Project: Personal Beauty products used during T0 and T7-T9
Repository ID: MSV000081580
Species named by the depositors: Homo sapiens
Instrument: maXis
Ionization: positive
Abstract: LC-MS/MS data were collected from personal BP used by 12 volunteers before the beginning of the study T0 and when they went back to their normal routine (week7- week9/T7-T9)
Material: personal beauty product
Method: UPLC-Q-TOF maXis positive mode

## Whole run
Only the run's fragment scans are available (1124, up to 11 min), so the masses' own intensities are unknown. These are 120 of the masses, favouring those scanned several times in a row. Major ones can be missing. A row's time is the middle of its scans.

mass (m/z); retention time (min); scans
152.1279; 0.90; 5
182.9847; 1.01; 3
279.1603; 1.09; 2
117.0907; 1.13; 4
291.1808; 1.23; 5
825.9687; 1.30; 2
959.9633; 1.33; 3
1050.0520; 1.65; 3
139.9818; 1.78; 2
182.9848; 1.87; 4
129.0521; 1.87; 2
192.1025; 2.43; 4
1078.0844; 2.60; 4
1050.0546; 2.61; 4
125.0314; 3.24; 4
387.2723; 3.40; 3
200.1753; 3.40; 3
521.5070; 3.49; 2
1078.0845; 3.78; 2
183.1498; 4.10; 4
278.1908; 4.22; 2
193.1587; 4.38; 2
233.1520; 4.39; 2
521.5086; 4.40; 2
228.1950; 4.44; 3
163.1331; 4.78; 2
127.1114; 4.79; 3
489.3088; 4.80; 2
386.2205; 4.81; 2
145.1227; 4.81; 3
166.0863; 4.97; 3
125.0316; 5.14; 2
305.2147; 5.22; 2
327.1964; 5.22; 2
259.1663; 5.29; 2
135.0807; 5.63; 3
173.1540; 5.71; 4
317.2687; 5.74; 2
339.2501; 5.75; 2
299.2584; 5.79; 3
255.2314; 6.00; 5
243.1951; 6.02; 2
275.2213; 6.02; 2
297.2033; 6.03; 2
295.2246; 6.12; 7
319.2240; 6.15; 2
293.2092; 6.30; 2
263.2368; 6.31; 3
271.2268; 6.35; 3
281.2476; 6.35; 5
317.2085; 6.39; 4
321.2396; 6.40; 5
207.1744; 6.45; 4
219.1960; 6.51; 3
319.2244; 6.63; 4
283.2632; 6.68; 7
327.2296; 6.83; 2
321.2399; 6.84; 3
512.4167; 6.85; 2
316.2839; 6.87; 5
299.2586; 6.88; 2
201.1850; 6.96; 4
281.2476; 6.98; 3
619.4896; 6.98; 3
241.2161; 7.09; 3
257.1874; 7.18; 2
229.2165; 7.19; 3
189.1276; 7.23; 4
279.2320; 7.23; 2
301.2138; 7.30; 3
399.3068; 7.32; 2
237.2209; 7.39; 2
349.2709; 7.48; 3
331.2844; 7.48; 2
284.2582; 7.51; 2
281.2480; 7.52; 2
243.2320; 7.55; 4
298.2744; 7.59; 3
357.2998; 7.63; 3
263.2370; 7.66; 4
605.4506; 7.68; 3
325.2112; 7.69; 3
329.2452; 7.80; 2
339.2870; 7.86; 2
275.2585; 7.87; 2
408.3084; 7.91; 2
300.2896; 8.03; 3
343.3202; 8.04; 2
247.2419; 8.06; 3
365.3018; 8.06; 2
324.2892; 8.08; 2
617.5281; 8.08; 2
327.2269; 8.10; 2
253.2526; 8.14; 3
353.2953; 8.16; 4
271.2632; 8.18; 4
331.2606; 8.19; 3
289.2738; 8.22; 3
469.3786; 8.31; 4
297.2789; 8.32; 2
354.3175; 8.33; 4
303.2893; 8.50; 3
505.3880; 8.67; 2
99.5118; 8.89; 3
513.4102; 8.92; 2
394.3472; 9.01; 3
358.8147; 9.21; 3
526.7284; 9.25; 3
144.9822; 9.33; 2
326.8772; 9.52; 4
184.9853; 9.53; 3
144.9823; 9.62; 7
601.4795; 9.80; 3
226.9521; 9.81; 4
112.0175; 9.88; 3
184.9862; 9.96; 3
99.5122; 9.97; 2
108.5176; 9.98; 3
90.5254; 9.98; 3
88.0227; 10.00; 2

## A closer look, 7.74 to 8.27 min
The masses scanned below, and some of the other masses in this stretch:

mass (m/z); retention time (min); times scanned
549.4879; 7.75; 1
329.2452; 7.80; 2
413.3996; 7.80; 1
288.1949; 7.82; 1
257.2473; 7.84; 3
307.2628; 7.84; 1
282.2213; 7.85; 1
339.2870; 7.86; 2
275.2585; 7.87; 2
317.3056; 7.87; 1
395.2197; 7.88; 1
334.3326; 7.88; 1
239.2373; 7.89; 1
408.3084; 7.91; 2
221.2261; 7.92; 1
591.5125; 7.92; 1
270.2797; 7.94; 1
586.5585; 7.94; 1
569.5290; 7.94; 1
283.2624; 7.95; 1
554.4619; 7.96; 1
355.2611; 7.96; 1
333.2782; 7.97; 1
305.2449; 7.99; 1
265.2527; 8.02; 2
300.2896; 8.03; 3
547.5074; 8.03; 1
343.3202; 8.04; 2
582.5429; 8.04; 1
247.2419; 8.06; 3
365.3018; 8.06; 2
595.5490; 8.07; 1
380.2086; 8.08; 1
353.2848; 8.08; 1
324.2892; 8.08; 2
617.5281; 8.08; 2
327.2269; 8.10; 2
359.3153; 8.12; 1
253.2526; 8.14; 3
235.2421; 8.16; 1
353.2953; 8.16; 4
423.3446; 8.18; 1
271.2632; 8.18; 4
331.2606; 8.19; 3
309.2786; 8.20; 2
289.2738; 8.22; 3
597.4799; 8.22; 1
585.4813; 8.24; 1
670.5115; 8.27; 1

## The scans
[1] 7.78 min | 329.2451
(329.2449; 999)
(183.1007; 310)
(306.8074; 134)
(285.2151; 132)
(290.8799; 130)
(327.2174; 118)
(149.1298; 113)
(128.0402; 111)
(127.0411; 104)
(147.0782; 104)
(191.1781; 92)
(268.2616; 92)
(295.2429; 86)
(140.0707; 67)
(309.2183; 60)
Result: Composition C20H34NaO2+; not identified further. This ion alone may not settle the call.

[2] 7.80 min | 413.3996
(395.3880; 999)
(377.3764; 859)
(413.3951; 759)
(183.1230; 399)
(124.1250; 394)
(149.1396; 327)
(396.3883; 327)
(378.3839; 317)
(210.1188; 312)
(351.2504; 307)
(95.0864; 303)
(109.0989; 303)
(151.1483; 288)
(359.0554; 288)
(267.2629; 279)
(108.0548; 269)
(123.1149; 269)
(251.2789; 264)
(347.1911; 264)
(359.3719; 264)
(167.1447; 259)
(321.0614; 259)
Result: Best ion formula, uncertain: C26H53O3+. Much of the strong signal is not assigned to this ion.

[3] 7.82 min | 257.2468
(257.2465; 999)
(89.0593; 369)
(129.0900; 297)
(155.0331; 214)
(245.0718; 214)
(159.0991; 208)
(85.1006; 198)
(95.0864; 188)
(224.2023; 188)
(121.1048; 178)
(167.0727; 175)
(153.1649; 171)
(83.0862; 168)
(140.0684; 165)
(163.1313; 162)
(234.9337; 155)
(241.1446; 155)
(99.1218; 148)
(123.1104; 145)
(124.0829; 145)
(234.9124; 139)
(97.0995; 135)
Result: Best ion formula, uncertain: C16H33O2+.

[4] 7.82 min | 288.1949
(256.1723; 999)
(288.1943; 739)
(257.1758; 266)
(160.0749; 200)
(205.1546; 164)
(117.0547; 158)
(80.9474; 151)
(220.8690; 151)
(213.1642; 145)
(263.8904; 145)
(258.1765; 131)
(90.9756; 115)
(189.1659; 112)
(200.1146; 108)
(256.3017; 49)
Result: Mass differences fit C2H5NO2 to 213.1642.

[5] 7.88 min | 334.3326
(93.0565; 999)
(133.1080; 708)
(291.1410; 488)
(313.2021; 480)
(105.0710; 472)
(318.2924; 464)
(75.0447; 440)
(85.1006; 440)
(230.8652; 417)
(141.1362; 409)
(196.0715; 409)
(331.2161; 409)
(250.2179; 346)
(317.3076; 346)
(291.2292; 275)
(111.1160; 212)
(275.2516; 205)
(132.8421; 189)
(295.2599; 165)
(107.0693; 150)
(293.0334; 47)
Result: Best ion formula, uncertain: C19H44NO3+. This ion alone may not settle the call. Much of the strong signal is not assigned to this ion.

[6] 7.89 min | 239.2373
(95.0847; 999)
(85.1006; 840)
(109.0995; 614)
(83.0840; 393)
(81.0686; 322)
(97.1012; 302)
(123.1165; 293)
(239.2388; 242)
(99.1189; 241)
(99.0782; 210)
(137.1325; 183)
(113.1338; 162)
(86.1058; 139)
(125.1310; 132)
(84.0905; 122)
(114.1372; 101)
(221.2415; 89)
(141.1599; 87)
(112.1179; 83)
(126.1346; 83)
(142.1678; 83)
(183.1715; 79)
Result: Composition C16H31O+; not identified further.
Peak assignments:
- 81.0686 C6H9+
- 83.0840 C6H11+
- 85.1006 C6H13+
- 95.0847 C7H11+
- 97.1012 C7H13+
- 123.1165 C9H15+
- 125.1310 C9H17+
- 137.1325 C10H17+
- 239.2388 C16H31O+ precursor

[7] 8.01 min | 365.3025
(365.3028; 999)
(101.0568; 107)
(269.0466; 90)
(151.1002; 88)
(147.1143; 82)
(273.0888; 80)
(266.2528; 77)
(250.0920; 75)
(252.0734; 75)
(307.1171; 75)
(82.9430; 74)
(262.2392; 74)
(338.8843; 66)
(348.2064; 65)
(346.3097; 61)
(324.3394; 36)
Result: Composition C21H42NaO3+; not identified further. This ion alone may not settle the call.

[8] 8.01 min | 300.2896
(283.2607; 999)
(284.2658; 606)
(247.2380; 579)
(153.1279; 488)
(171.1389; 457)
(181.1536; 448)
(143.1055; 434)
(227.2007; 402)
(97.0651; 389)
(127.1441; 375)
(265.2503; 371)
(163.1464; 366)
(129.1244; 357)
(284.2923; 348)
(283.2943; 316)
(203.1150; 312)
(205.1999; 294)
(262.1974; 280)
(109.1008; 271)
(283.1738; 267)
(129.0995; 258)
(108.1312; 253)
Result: Best ion formula, uncertain: C18H38NO2+. Much of the strong signal is not assigned to this ion.

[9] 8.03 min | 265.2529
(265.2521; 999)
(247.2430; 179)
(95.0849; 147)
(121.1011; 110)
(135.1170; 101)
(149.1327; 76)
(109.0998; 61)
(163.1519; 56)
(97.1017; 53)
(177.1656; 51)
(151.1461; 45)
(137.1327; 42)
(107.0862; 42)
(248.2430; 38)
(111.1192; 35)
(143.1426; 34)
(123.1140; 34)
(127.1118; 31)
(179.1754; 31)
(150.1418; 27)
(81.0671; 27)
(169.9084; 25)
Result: Composition C18H33O+; not identified further.
Peak assignments:
- 95.0849 C7H11+
- 97.1017 C7H13+
- 107.0862 C8H11+
- 109.0998 C8H13+
- 121.1011 C9H13+
- 127.1118 C8H15O+
- 135.1170 C10H15+
- 137.1327 C10H17+
- 143.1426 C9H19O+
- 149.1327 C11H17+
- 247.2430 C18H31+ loss of H2O
- 265.2521 C18H33O+ precursor

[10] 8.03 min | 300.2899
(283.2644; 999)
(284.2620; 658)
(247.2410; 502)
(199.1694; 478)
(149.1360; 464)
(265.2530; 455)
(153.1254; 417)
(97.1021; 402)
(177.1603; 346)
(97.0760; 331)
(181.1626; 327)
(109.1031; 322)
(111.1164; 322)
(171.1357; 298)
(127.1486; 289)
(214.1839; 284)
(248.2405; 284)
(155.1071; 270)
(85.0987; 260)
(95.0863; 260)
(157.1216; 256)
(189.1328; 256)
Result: Tentatively the lipid FA 18:1 (C18H34O2, [M+NH4]+). Much of the strong signal is not assigned to this ion.

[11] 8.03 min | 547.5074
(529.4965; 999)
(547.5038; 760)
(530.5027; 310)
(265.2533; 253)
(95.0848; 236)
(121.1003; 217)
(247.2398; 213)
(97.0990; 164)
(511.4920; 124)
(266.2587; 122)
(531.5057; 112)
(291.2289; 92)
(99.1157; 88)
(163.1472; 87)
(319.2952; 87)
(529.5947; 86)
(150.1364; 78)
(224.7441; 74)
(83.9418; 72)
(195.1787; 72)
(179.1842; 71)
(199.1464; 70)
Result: Best ion formula, uncertain: C36H67O3+.
Peak assignments:
- 95.0848 C7H11+
- 99.1157 C7H15+
- 121.1003 C9H13+
- 163.1472 C12H19+
- 199.1464 C15H19+
- 247.2398 C18H31+
- 265.2533 C18H33O+
- 291.2289 C19H31O2+
- 529.4965 C36H65O2+ loss of H2O
- 547.5038 C36H67O3+ precursor

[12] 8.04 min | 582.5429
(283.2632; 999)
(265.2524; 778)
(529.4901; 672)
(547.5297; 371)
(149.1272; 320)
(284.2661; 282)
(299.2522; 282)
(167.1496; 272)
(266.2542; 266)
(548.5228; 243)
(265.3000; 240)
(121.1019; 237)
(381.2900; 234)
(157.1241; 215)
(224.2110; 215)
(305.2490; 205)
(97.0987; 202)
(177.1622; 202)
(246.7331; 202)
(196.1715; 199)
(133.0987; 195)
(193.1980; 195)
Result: Comes out with scan 10, and together they fit one molecule, C18H34O2, as [M+NH4]+ there and [2M+NH4]+ here. So this ion is probably C36H72NO4+.

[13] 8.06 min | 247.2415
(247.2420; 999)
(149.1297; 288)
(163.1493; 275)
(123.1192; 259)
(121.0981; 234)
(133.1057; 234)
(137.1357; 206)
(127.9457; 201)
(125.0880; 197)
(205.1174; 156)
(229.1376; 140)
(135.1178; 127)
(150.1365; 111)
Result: Best ion formula, uncertain: C18H31+. Possibly formed in the source. Much of the strong signal is not assigned to this ion.

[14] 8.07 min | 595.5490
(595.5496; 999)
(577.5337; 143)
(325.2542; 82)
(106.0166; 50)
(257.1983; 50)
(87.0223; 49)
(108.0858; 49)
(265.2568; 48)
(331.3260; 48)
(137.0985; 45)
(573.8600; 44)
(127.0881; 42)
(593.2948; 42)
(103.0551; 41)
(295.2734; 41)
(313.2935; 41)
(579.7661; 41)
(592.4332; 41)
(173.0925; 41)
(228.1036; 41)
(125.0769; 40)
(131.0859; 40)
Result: Mass differences fit H2O to 577.5337. Fragments with one fitting formula: 131.0859 C10H11+, 103.0551 C8H7+.

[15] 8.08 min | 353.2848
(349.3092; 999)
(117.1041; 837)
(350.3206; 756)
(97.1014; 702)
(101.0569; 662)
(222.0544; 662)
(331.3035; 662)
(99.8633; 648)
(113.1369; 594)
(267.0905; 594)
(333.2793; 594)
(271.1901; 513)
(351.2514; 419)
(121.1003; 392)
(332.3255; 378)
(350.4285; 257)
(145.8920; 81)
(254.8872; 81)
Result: Mass differences fit HF to 333.2793. Fragments with one fitting formula: 97.1014 C7H13+.

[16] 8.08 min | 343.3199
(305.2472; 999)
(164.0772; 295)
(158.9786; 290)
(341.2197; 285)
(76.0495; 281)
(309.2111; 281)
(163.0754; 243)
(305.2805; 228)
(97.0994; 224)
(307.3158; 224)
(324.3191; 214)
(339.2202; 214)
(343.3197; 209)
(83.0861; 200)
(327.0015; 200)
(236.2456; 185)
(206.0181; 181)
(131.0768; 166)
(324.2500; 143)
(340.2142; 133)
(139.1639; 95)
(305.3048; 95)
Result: Composition C21H43O3+; not identified further. A better scan would help confirm this. Much of the strong signal is not assigned to this ion.

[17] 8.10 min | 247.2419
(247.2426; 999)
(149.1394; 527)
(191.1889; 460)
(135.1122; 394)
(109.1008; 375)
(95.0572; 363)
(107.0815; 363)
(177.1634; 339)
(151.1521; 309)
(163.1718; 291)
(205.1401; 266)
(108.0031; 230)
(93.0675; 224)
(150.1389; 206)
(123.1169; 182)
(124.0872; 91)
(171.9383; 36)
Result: Composition C18H31+; not identified further. This ion alone may not settle the call. Much of the strong signal is not assigned to this ion.

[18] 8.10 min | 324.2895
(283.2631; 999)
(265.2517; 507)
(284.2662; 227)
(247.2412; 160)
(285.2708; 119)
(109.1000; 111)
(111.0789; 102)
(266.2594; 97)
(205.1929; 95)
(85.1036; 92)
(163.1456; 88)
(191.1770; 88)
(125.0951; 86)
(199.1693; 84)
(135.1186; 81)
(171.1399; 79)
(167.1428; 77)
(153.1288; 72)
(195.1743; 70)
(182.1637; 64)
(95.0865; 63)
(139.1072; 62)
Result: Best ion formula, uncertain: C20H38NO2+.
Peak assignments:
- 95.0865 C7H11+
- 109.1000 C8H13+
- 125.0951 C8H13O+
- 167.1428 C11H19O+
- 195.1743 C13H23O+
- 199.1693 C12H23O2+
- 247.2412 C18H31+ loss of C2H7NO2
- 265.2517 C18H33O+ loss of C2H5NO
- 283.2631 C18H35O2+ loss of C2H3N

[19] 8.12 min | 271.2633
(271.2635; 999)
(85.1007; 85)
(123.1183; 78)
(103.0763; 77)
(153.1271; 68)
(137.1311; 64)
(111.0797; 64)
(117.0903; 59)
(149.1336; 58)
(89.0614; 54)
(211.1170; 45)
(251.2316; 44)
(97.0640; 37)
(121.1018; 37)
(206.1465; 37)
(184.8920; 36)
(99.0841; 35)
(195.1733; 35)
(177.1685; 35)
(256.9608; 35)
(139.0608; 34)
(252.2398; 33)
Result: Composition C17H35O2+; not identified further.

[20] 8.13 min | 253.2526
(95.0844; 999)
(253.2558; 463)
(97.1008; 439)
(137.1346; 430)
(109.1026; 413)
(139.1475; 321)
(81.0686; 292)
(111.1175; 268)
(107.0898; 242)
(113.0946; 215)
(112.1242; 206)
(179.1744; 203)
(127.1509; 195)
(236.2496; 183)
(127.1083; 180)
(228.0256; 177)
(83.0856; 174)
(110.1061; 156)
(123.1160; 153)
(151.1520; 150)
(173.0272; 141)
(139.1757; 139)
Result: Composition C17H33O+; not identified further.
Candidates for C17H34O2 [M+H-H2O]+, with the chance of each:
- 5-hydroxyheptadecan-2-one, CCCCCCCCCCCCC(O)CCC(C)=O 17%
- 2-hydroxyheptadecan-4-one, CCCCCCCCCCCCCC(=O)CC(C)O 5%
- something else 78%
Peak assignments:
- 81.0686 C6H9+
- 83.0856 C6H11+
- 95.0844 C7H11+
- 97.1008 C7H13+
- 111.1175 C8H15+
- 113.0946 C7H13O+
- 123.1160 C9H15+
- 139.1475 C10H19+

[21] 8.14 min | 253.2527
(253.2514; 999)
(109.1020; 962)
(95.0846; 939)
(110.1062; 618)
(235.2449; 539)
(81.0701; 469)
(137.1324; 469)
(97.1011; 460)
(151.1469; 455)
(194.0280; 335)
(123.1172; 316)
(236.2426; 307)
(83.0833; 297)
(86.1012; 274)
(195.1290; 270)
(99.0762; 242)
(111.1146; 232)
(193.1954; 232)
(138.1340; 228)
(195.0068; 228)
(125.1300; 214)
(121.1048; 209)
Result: Ion C17H33O+, likely [M+H]+ of C17H32O; structure open.

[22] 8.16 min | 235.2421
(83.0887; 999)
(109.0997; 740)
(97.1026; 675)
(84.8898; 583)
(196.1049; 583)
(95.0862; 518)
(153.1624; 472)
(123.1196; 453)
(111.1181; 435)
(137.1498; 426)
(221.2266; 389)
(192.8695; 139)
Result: Best ion formula, uncertain: C17H31+.

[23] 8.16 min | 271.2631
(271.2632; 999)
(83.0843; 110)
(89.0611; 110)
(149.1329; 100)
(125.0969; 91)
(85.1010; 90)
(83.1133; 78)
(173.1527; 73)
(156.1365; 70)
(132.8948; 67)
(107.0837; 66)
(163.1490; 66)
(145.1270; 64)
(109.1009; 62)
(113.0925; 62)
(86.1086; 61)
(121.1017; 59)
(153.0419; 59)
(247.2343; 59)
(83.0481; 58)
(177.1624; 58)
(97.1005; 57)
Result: Composition C17H35O2+; not identified further.

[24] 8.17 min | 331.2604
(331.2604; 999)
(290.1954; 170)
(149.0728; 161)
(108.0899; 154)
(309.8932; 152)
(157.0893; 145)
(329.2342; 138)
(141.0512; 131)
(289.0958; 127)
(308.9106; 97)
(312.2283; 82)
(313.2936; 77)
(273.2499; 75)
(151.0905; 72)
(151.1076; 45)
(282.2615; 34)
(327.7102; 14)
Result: Composition C20H36NaO2+; not identified further. This ion alone may not settle the call.

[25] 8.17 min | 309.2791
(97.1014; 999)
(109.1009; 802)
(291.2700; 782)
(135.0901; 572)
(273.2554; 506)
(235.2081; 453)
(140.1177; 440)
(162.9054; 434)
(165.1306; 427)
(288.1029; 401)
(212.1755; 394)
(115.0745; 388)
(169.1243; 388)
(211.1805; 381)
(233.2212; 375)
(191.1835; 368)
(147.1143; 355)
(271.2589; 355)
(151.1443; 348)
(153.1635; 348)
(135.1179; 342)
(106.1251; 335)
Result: Composition C20H37O2+; not identified further. Much of the strong signal is not assigned to this ion.

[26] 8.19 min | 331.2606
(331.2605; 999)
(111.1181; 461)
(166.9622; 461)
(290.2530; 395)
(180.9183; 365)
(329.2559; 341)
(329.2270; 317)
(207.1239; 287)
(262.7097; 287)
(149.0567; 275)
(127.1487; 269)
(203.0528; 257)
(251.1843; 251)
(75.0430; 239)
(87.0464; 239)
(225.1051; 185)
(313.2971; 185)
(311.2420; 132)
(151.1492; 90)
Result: Best ion formula, uncertain: C20H36NaO2+. This ion alone may not settle the call. Much of the strong signal is not assigned to this ion.

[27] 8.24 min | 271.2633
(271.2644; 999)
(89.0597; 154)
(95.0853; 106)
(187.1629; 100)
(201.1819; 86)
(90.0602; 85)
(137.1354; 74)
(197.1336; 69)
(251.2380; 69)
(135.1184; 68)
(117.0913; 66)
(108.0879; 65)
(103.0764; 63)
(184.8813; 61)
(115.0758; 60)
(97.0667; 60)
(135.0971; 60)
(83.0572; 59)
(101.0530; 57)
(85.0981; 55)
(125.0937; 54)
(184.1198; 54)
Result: Best ion formula, uncertain: C17H35O2+.

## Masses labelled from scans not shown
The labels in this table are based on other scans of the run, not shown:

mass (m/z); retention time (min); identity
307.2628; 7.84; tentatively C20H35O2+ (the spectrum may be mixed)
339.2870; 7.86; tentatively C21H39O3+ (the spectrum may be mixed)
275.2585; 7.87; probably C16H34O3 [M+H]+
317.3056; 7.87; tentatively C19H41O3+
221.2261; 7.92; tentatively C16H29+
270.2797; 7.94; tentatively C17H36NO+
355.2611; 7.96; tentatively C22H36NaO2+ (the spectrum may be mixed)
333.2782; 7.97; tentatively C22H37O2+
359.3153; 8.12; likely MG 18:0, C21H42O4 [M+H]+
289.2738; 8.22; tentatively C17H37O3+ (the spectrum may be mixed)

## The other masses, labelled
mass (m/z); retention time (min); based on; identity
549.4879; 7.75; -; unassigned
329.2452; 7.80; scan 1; probably C20H34NaO2+
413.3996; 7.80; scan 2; tentatively C26H53O3+ (the spectrum may be mixed)
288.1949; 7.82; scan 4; unassigned
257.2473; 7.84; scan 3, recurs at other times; tentatively C16H33O2+ (perhaps background, or a peak's tail)
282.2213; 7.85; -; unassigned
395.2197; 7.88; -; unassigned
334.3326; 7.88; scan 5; tentatively C19H44NO3+ (the spectrum may be mixed)
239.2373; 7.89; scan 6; C16H31O+
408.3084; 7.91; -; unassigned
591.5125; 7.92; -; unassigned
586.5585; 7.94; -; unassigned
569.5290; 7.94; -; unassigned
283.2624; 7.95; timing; probably [M+H]+ of the molecule that gives 300.2896 (tentatively FA 18:1)
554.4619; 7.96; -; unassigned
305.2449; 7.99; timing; probably [M+Na]+ of the molecule that gives 300.2896 (tentatively FA 18:1)
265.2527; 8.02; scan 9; C18H33O+
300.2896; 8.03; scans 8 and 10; tentatively FA 18:1, C18H34O2 [M+NH4]+ (the spectrum may be mixed)
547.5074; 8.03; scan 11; tentatively C36H67O3+
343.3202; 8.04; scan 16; probably C21H43O3+ (the spectrum may be mixed)
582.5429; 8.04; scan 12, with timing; probably [2M+NH4]+ of the molecule that gives 300.2896 (tentatively FA 18:1)
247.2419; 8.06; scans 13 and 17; tentatively C18H31+ (the spectrum may be mixed)
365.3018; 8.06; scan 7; probably C21H42NaO3+
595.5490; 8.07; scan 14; unassigned
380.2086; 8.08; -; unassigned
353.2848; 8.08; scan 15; unassigned
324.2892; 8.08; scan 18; tentatively C20H38NO2+
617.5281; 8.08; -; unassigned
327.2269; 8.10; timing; probably [M+2Na-H]+ of the molecule that gives 300.2896 (tentatively FA 18:1)
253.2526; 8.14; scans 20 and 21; probably C17H32O [M+H]+
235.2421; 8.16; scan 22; tentatively C17H31+
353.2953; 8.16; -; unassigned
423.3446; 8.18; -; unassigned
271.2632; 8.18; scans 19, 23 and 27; probably C17H35O2+
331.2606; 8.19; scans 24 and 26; probably C20H36NaO2+
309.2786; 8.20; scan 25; probably C20H37O2+ (the spectrum may be mixed)
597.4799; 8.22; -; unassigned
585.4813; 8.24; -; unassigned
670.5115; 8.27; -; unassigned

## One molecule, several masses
- At 8.03 min, 5 masses probably come from one molecule, tentatively FA 18:1 (C18H34O2): 300.2896 [M+NH4]+, 283.2624 [M+H]+, 305.2449 [M+Na]+, 327.2269 [M+2Na-H]+ and 582.5429 [2M+NH4]+.